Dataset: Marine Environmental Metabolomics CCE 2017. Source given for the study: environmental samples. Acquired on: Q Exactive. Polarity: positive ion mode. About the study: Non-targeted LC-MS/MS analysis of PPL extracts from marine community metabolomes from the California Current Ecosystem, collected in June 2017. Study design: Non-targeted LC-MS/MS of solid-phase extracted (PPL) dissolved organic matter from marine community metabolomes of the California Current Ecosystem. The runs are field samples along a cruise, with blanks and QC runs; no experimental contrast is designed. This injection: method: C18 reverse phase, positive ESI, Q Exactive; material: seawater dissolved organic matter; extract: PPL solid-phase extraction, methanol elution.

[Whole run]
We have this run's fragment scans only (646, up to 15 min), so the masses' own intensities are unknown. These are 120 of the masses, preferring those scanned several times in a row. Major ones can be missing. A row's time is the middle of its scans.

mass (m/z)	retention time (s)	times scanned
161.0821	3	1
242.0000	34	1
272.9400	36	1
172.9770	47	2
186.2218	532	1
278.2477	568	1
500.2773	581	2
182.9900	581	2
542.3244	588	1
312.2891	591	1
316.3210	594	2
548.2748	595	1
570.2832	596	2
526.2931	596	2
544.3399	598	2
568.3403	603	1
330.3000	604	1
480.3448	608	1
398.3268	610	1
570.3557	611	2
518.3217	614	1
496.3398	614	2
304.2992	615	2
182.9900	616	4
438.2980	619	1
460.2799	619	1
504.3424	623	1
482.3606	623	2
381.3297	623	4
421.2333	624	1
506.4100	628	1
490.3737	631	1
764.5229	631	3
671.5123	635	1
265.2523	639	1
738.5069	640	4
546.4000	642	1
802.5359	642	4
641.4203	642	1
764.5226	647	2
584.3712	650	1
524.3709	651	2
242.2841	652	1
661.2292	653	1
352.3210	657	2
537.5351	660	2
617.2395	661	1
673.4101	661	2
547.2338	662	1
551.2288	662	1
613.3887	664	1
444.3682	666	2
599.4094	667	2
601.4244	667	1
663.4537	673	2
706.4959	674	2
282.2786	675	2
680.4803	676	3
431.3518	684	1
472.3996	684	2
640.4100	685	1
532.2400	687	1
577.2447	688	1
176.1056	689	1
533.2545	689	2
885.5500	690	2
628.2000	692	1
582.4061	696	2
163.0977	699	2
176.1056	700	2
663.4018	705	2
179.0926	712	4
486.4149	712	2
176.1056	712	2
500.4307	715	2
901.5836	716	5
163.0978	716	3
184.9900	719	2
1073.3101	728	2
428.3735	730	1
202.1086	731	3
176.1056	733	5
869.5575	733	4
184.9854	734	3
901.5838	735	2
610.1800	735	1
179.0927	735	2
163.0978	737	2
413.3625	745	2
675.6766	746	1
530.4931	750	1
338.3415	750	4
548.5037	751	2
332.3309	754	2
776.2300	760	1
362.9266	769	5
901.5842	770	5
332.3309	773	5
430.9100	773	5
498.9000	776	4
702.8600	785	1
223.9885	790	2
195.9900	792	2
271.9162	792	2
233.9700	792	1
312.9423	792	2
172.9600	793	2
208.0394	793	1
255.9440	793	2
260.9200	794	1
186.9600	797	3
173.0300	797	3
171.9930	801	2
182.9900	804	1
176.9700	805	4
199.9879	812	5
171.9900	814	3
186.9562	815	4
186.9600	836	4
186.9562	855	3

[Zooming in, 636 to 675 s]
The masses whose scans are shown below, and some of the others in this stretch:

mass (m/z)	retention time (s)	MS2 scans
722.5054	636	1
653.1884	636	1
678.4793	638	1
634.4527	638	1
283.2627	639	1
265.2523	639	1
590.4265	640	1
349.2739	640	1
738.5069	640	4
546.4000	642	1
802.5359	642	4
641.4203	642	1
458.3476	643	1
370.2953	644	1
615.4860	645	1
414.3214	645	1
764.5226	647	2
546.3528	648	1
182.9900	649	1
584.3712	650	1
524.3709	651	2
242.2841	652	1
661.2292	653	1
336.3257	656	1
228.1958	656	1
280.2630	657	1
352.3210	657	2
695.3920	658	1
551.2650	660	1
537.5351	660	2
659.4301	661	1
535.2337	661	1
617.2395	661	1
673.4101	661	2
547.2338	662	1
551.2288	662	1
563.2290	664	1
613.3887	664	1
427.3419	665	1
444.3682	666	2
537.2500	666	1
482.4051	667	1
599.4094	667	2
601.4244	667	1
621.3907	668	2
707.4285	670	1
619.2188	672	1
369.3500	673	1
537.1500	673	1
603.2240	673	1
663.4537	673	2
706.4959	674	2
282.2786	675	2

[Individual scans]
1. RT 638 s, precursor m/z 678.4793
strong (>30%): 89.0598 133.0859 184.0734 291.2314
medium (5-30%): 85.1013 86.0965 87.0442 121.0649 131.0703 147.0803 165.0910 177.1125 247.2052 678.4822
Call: Small ions: 133.0859 C6H13O3+, 131.0703 C6H11O3+, 121.0649 C8H9O+, 89.0598 C4H9O2+, 87.0442 C4H7O2+, 86.0965 C5H12N+, 85.1013 C6H13+.

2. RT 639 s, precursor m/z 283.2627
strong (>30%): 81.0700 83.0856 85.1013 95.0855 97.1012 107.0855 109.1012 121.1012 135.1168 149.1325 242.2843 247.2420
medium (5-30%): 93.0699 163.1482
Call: Composition C18H35O2+; not identified further. Confidence 1.00.
Fragment ions: m/z 81.0700 C6H9+; m/z 83.0856 C6H11+; m/z 85.1013 C6H13+; m/z 93.0699 C7H9+; m/z 95.0855 C7H11+; m/z 97.1012 C7H13+; m/z 107.0855 C8H11+; m/z 109.1012 C8H13+; m/z 121.1012 C9H13+; m/z 135.1168 C10H15+; m/z 149.1325 C11H17+; m/z 247.2420 C18H31+ (2 H2O lost)

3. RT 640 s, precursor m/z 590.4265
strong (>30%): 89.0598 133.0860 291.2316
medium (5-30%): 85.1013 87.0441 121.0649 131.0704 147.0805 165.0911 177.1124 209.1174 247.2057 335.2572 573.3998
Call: Tentatively CCCCCCCCCc1ccc(OCCOCCOCCOCCOCCOCCOCCOCCO)cc1 or a related isomer (C31H56O9, [M+NH4]+). Confidence 0.52. Likely class: Phenol ethers.
Fragment ions: m/z 85.1013 C6H13+; m/z 87.0441 C4H7O2+; m/z 121.0649 C8H9O+; m/z 131.0704 C6H11O3+; m/z 147.0805 C10H11O+; m/z 165.0911 C10H13O2+; m/z 209.1174 C12H17O3+; m/z 247.2057 C17H27O+; m/z 291.2316 C19H31O2+; m/z 573.3998 C31H57O9+ (NH3 lost)
Ranked candidates for C31H56O9 [M+NH4]+: CCCCCCCCCc1ccc(OCCOCCOCCOCCOCCOCCOCCOCCO)cc1 (0.30); CCCCCCC(C)(C)c1ccc(OCCOCCOCCOCCOCCOCCOCCOCCO)cc1 (0.20); not listed (0.50)

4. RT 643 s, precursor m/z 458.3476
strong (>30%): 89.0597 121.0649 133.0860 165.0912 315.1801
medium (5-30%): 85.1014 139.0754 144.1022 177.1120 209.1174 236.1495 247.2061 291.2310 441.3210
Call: Composition C25H48NO6+; not identified further. Confidence 1.00. Likely class: Benzene and substituted derivatives.
Fragment ions: m/z 85.1014 C6H13+; m/z 121.0649 C8H9O+; m/z 139.0754 C8H11O2+; m/z 165.0912 C10H13O2+; m/z 209.1174 C12H17O3+; m/z 236.1495 C10H22NO5+; m/z 247.2061 C17H27O+; m/z 315.1801 C16H27O6+; m/z 441.3210 C25H45O6+ (NH3 lost)

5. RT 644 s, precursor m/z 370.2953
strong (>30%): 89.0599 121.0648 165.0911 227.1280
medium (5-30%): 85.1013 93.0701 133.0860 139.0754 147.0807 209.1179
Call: C21H40NO4+; most likely C21H36O4 as [M+NH4]+. No structure assigned. Confidence 0.99. Likely class: Phenol ethers.
Fragment ions: m/z 85.1013 C6H13+; m/z 93.0701 C7H9+; m/z 121.0648 C8H9O+; m/z 139.0754 C8H11O2+; m/z 147.0807 C10H11O+; m/z 165.0911 C10H13O2+; m/z 227.1280 C12H19O4+
Ranked candidates for C21H36O4 [M+NH4]+: CCCCCCC(C)(C)c1ccc(OCCOCCOCCO)cc1 (0.29); not listed (0.71)

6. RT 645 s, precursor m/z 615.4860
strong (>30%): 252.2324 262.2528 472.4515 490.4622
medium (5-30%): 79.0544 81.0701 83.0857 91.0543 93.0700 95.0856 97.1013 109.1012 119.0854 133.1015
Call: Candidate ion formulas, none certain: C34H68N2O5P+, score 0.24. Small ions: 133.1015 C10H13+, 119.0854 C9H11+, 109.1012 C8H13+, 97.1013 C7H13+, 95.0856 C7H11+, 93.0700 C7H9+, 91.0543 C7H7+, 83.0857 C6H11+, 81.0701 C6H9+, 79.0544 C6H7+.

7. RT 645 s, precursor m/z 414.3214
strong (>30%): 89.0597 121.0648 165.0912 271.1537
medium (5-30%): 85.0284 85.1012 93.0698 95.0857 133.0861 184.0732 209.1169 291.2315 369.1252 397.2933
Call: C23H44NO5+; most likely C23H40O5 as [M+NH4]+. No structure assigned. Confidence 0.98.
Fragment ions: m/z 85.0284 C4H5O2+; m/z 85.1012 C6H13+; m/z 93.0698 C7H9+; m/z 95.0857 C7H11+; m/z 121.0648 C8H9O+; m/z 165.0912 C10H13O2+; m/z 209.1169 C12H17O3+; m/z 271.1537 C14H23O5+

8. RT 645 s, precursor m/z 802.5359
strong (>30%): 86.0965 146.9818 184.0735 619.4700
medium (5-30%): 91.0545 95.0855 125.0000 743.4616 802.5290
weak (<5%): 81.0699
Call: Composition C44H78NNaO8P+; not identified further. Confidence 0.97. Likely class: Glycerophospholipids.
Fragment ions: m/z 81.0699 C6H9+; m/z 86.0965 C5H12N+; m/z 91.0545 C7H7+; m/z 95.0855 C7H11+; m/z 146.9818 C2H5NaO4P+; m/z 743.4616 C41H69NaO8P+ (C3H9N lost); m/z 802.5290 C44H78NNaO8P+ (precursor)

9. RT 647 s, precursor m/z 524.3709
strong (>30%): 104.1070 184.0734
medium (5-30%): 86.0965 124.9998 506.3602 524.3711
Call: lysophosphatidylcholine; LPC 18:0; C26H54NO7P; [M+H]+. The spectrum gives chain length, not branching or attachment site.
Fragment ions: m/z 86.0965 C5H12N+; m/z 104.1070 C5H14NO+; m/z 124.9998 C2H6O4P+; m/z 184.0734 C5H15NO4P+; m/z 506.3602 C26H53NO6P+ (H2O lost); m/z 524.3711 C26H55NO7P+ (precursor)

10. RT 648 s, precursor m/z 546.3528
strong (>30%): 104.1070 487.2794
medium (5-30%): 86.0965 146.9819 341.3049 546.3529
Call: Appears at about the same time as scan 9, and together they fit one molecule, C26H54NO7P, as [M+H]+ there and [M+Na]+ here. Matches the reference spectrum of LPC 18:0: C26H54NO7P, ion [M+Na]+. Belongs to lysophosphatidylcholine.
Fragment ions: m/z 86.0965 C5H12N+; m/z 104.1070 C5H14NO+; m/z 146.9819 C2H5NaO4P+; m/z 341.3049 C21H41O3+; m/z 487.2794 C23H45NaO7P+ (C3H9N lost); m/z 546.3529 C26H54NNaO7P+ (precursor)

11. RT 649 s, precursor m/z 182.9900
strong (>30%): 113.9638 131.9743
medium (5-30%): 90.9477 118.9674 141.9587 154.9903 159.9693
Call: Likely inorganic or metal-containing ion. Confidence 0.80.

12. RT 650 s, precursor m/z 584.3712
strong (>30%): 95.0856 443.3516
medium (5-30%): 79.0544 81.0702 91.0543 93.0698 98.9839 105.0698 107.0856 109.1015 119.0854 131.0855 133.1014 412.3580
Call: [M+H]+ of LPE 26:5, C31H54NO7P. Confidence 0.90.
Fragment ions: m/z 79.0544 C6H7+; m/z 81.0702 C6H9+; m/z 91.0543 C7H7+; m/z 93.0698 C7H9+; m/z 95.0856 C7H11+; m/z 98.9839 H4O4P+; m/z 105.0698 C8H9+; m/z 107.0856 C8H11+; m/z 109.1015 C8H13+; m/z 119.0854 C9H11+; m/z 131.0855 C10H11+; m/z 133.1014 C10H13+; m/z 412.3580 C28H46NO+; m/z 443.3516 C29H47O3+

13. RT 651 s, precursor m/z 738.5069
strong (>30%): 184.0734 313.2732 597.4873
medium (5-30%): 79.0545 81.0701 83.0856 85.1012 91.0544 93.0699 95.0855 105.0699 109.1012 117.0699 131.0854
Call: Composition C41H73NO8P+; not identified further. Confidence 1.00. Likely class: Glycerophospholipids.
Fragment ions: m/z 79.0545 C6H7+; m/z 81.0701 C6H9+; m/z 83.0856 C6H11+; m/z 85.1012 C6H13+; m/z 91.0544 C7H7+; m/z 93.0699 C7H9+; m/z 95.0855 C7H11+; m/z 105.0699 C8H9+; m/z 109.1012 C8H13+; m/z 117.0699 C9H9+; m/z 131.0854 C10H11+; m/z 184.0734 C5H15NO4P+; m/z 313.2732 C19H37O3+; m/z 597.4873 C39H65O4+

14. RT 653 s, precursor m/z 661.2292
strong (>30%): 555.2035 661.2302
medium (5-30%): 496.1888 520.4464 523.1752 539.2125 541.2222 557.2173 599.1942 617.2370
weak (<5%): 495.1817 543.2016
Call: Ion formula probably C37H33N4O8+. Confidence 0.54.

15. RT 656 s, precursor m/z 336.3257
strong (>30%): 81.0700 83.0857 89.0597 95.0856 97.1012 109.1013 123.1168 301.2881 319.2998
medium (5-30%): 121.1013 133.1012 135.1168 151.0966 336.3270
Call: C22H42NO+; most likely C22H41NO as [M+H]+. No structure assigned. Confidence 0.95.
Fragment ions: m/z 81.0700 C6H9+; m/z 83.0857 C6H11+; m/z 95.0856 C7H11+; m/z 97.1012 C7H13+; m/z 109.1013 C8H13+; m/z 121.1013 C9H13+; m/z 123.1168 C9H15+; m/z 133.1012 C10H13+; m/z 135.1168 C10H15+; m/z 301.2881 C22H37+ (H2O + NH3 lost); m/z 319.2998 C22H39O+ (NH3 lost); m/z 336.3270 C22H42NO+ (precursor)

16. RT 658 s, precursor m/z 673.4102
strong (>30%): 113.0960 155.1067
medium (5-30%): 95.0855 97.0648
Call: Ion formula probably C42H57O7+. Another ion of the same compound would help confirm this. Confidence 0.81.
Fragment ions: m/z 95.0855 C7H11+; m/z 97.0648 C6H9O+; m/z 113.0960 C7H13O+; m/z 155.1067 C9H15O2+

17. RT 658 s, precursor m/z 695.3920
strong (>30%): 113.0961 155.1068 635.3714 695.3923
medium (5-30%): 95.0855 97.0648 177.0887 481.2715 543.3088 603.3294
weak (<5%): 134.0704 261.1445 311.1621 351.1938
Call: C42H56NaO7+; most likely C42H56O7 as [M+Na]+. No structure assigned. Confidence 0.82.
Fragment ions: m/z 95.0855 C7H11+; m/z 97.0648 C6H9O+; m/z 113.0961 C7H13O+; m/z 155.1068 C9H15O2+; m/z 177.0887 C9H14NaO2+; m/z 311.1621 C18H24NaO3+; m/z 351.1938 C21H28NaO3+; m/z 481.2715 C31H38NaO3+; m/z 603.3294 C35H48NaO7+ (C7H8 lost); m/z 635.3714 C40H52NaO5+ (C2H4O2 lost); m/z 695.3923 C42H56NaO7+ (precursor)

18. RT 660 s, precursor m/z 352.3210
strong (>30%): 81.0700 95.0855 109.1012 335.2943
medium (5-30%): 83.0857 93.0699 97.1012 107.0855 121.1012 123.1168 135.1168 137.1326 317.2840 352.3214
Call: A weak lead: FA 22:3, C22H38O2, [M+NH4]+. Confidence 0.55.
Fragment ions: m/z 81.0700 C6H9+; m/z 83.0857 C6H11+; m/z 93.0699 C7H9+; m/z 95.0855 C7H11+; m/z 97.1012 C7H13+; m/z 107.0855 C8H11+; m/z 109.1012 C8H13+; m/z 121.1012 C9H13+; m/z 123.1168 C9H15+; m/z 135.1168 C10H15+; m/z 137.1326 C10H17+; m/z 317.2840 C22H37O+ (H2O + NH3 lost); m/z 335.2943 C22H39O2+ (NH3 lost); m/z 352.3214 C22H42NO2+ (precursor)

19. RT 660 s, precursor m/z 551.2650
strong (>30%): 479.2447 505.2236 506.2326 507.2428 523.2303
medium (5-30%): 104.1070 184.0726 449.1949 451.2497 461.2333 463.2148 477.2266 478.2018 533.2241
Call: Losses from the precursor: C2H6O to 505.2236. Small ions: 104.1070 C5H14NO+.

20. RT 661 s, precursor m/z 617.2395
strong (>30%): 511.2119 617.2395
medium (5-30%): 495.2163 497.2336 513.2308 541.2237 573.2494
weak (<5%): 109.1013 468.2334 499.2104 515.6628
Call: Ion formula probably C36H33N4O6+. Confidence 0.64.
Fragment ions: m/z 109.1013 C8H13+; m/z 468.2334 C34H30NO+; m/z 495.2163 C32H31O5+; m/z 513.2308 C35H31NO3+•; m/z 541.2237 C34H29N4O3+ (C2H4O3 lost); m/z 573.2494 C35H33N4O4+ (CO2 lost); m/z 617.2395 C36H33N4O6+ (precursor)

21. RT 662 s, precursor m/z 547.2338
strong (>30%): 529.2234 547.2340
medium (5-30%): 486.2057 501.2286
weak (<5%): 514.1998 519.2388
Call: C33H31N4O4+; most likely C33H30N4O4 as [M+H]+. No structure assigned. Confidence 0.73.
Fragment ions: m/z 501.2286 C32H29N4O2+ (CH2O2 lost); m/z 519.2388 C32H31N4O3+ (CO lost); m/z 529.2234 C33H29N4O3+ (H2O lost); m/z 547.2340 C33H31N4O4+ (precursor)
Ranked candidates for C33H30N4O4 [M+H]+: C=CC1=C(C)c2cc3[nH]c(cc4nc5c6c7[nH]c(cc1n2)c(C)c7C(=O)OC6(O)C(=O)CCC5C4C)c(C)c3C=C (in silico) (0.11); not listed (0.89)

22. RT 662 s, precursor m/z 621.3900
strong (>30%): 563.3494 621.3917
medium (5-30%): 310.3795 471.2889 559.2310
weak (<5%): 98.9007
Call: C40H54NaO4+; most likely C40H54O4 as [M+Na]+. No structure assigned. Confidence 0.74. Likely class: Prenol lipids. Another ion of the same compound would help confirm this.
Fragment ions: m/z 563.3494 C37H48NaO3+ (C3H6O lost); m/z 621.3917 C40H54NaO4+ (precursor)

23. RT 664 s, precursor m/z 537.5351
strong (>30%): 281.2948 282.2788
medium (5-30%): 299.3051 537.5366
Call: [M+H]+ of C34H68N2O2; probably N-[2-(hexadecanoylamino)ethyl]hexadecanamide, CCCCCCCCCCCCCCCC(=O)NCCNC(=O)CCCCCCCCCCCCCCC or a near isomer. Confidence 0.73. Likely class: Fatty Acyls.
Fragment ions: m/z 281.2948 C18H37N2+; m/z 282.2788 C18H36NO+; m/z 299.3051 C18H39N2O+; m/z 537.5366 C34H69N2O2+ (precursor)

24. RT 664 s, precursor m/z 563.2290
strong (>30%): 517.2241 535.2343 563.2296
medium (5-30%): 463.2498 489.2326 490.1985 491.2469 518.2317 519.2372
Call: Candidate ion formulas, none certain: C27H40NaO9S+, score 0.72. The first would be C27H40O9S as [M+Na]+. Under C27H40NaO9S+: peaks explained: 535.2343 C26H40NaO8S+, 519.2372 C26H40NaO7S+, 517.2241 C26H38NaO7S+, 489.2326 C27H37O6S+. Losses from the precursor: CO to 535.2343, CH2O2 to 517.2241.

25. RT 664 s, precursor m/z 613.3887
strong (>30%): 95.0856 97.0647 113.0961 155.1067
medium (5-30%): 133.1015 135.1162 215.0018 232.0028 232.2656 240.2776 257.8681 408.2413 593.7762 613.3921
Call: C40H53O5+; most likely C40H52O5 as [M+H]+. No structure assigned. Confidence 0.79.
Fragment ions: m/z 95.0856 C7H11+; m/z 97.0647 C6H9O+; m/z 113.0961 C7H13O+; m/z 133.1015 C10H13+; m/z 135.1162 C10H15+; m/z 155.1067 C9H15O2+; m/z 613.3921 C40H53O5+ (precursor)
Ranked candidates for C40H52O5 [M+H]+: CC(=O)CC1CC(C)C(C)(CC(=O)C(C)=CC=CC(C)=CC=CC=C(C)C=CC=C(C)C#CC2=C(C)C(=O)C(O)CC2(C)C)O1 (in silico) (0.20); not listed (0.80)

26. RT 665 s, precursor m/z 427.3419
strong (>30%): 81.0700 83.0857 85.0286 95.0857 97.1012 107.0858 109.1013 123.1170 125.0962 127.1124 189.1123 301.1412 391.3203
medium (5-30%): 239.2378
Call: C25H47O5+; most likely C25H46O5 as [M+H]+. No structure assigned. Confidence 0.78.
Fragment ions: m/z 81.0700 C6H9+; m/z 83.0857 C6H11+; m/z 85.0286 C4H5O2+; m/z 95.0857 C7H11+; m/z 97.1012 C7H13+; m/z 107.0858 C8H11+; m/z 109.1013 C8H13+; m/z 123.1170 C9H15+; m/z 125.0962 C8H13O+; m/z 127.1124 C8H15O+; m/z 189.1123 C9H17O4+; m/z 239.2378 C16H31O+; m/z 391.3203 C25H43O3+ (2 H2O lost)

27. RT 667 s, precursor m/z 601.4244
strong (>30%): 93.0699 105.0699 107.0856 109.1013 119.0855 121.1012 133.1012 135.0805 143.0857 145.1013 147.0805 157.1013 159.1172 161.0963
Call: Composition C40H57O4+; not identified further. Confidence 1.00. Likely class: Prenol lipids.
Fragment ions: m/z 93.0699 C7H9+; m/z 105.0699 C8H9+; m/z 107.0856 C8H11+; m/z 109.1013 C8H13+; m/z 119.0855 C9H11+; m/z 121.1012 C9H13+; m/z 133.1012 C10H13+; m/z 135.0805 C9H11O+; m/z 143.0857 C11H11+; m/z 145.1013 C11H13+; m/z 147.0805 C10H11O+; m/z 157.1013 C12H13+; m/z 159.1172 C12H15+; m/z 161.0963 C11H13O+

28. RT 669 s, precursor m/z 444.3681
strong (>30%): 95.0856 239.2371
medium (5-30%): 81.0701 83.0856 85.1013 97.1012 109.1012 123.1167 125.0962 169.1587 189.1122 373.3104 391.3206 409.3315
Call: Elutes with scan 26, and together they fit one molecule, C25H46O5, as [M+H]+ there and [M+NH4]+ here. That would make the ion C25H50NO5+.
Fragment ions: m/z 81.0701 C6H9+; m/z 83.0856 C6H11+; m/z 85.1013 C6H13+; m/z 95.0856 C7H11+; m/z 97.1012 C7H13+; m/z 109.1012 C8H13+; m/z 123.1167 C9H15+; m/z 125.0962 C8H13O+; m/z 169.1587 C11H21O+; m/z 189.1122 C9H17O4+; m/z 239.2371 C16H31O+; m/z 373.3104 C25H41O2+; m/z 391.3206 C25H43O3+ (2 H2O + NH3 lost); m/z 409.3315 C25H45O4+ (H2O + NH3 lost)

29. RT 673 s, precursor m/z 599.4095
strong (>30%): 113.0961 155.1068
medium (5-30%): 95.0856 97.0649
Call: Comes out with scan 22, and the two masses fit one molecule, C40H54O4, as [M+Na]+ there and [M+H]+ here. So this ion is probably C40H55O4+.
Fragment ions: m/z 95.0856 C7H11+; m/z 97.0649 C6H9O+; m/z 113.0961 C7H13O+; m/z 155.1068 C9H15O2+

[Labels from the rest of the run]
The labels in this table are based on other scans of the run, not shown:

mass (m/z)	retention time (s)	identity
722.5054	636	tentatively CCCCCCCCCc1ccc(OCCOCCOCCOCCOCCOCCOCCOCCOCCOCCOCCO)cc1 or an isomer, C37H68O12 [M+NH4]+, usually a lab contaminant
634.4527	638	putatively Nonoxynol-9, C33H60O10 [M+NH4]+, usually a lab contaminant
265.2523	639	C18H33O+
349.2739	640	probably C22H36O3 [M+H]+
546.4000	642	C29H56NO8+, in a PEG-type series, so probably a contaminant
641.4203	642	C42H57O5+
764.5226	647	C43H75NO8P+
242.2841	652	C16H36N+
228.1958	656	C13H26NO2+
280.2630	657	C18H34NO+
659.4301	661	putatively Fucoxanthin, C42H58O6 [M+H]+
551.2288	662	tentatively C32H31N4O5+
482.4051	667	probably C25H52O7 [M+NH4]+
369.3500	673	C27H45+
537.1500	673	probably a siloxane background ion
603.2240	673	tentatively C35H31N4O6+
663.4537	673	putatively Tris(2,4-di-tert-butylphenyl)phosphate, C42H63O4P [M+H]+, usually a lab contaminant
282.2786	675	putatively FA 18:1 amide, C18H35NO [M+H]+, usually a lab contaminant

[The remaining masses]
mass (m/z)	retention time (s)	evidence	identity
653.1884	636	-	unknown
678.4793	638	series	likely a PEG-type polymer or detergent, in a series 44.026 Da apart in neutral mass
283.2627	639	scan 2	C18H35O2+
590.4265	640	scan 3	tentatively CCCCCCCCCc1ccc(OCCOCCOCCOCCOCCOCCOCCOCCO)cc1 or an isomer, C31H56O9 [M+NH4]+, usually a lab contaminant
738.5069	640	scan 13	C41H73NO8P+
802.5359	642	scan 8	C44H78NNaO8P+
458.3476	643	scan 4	C25H48NO6+
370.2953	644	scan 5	probably C21H36O4 [M+NH4]+
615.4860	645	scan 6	unknown
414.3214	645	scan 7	probably C23H40O5 [M+NH4]+
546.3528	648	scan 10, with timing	probably [M+Na]+ of the molecule that gives 524.3709 (LPC 18:0)
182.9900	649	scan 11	probably an inorganic or metal-containing ion
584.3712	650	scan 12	LPE 26:5, C31H54NO7P [M+H]+
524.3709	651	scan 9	LPC 18:0, C26H54NO7P [M+H]+
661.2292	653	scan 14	tentatively C37H33N4O8+
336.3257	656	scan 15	probably C22H41NO [M+H]+
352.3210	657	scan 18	tentatively FA 22:3, C22H38O2 [M+NH4]+
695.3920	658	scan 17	probably C42H56O7 [M+Na]+
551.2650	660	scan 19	unknown
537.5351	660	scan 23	likely N-[2-(hexadecanoylamino)ethyl]hexadecanamide or an isomer, C34H68N2O2 [M+H]+, usually a lab contaminant
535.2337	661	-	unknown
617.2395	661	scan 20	tentatively C36H33N4O6+
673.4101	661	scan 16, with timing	probably [M+H]+ of the molecule that gives 695.3920 (C42H56O7)
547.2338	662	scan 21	probably C33H30N4O4 [M+H]+
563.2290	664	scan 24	unknown
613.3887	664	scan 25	probably C40H52O5 [M+H]+
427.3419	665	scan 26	probably C25H46O5 [M+H]+
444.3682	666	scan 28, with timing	probably [M+NH4]+ of the molecule that gives 427.3419 (C25H46O5)
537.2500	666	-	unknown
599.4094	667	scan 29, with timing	probably [M+H]+ of the molecule that gives 621.3907 (C40H54O4)
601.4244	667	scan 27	C40H57O4+
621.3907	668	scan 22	probably C40H54O4 [M+Na]+
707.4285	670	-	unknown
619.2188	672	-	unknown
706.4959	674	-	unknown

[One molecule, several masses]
- At 651 s, 2 masses probably come from one molecule, LPC 18:0 (C26H54NO7P): 524.3709 [M+H]+ and 546.3528 [M+Na]+.
- At 658 s, 2 masses probably come from one molecule, C42H56O7: 695.3920 [M+Na]+ and 673.4101 [M+H]+.
- At 665 s, 2 masses probably come from one molecule, C25H46O5: 427.3419 [M+H]+ and 444.3682 [M+NH4]+.
- At 668 s, 2 masses probably come from one molecule, C40H54O4: 621.3907 [M+Na]+ and 599.4094 [M+H]+.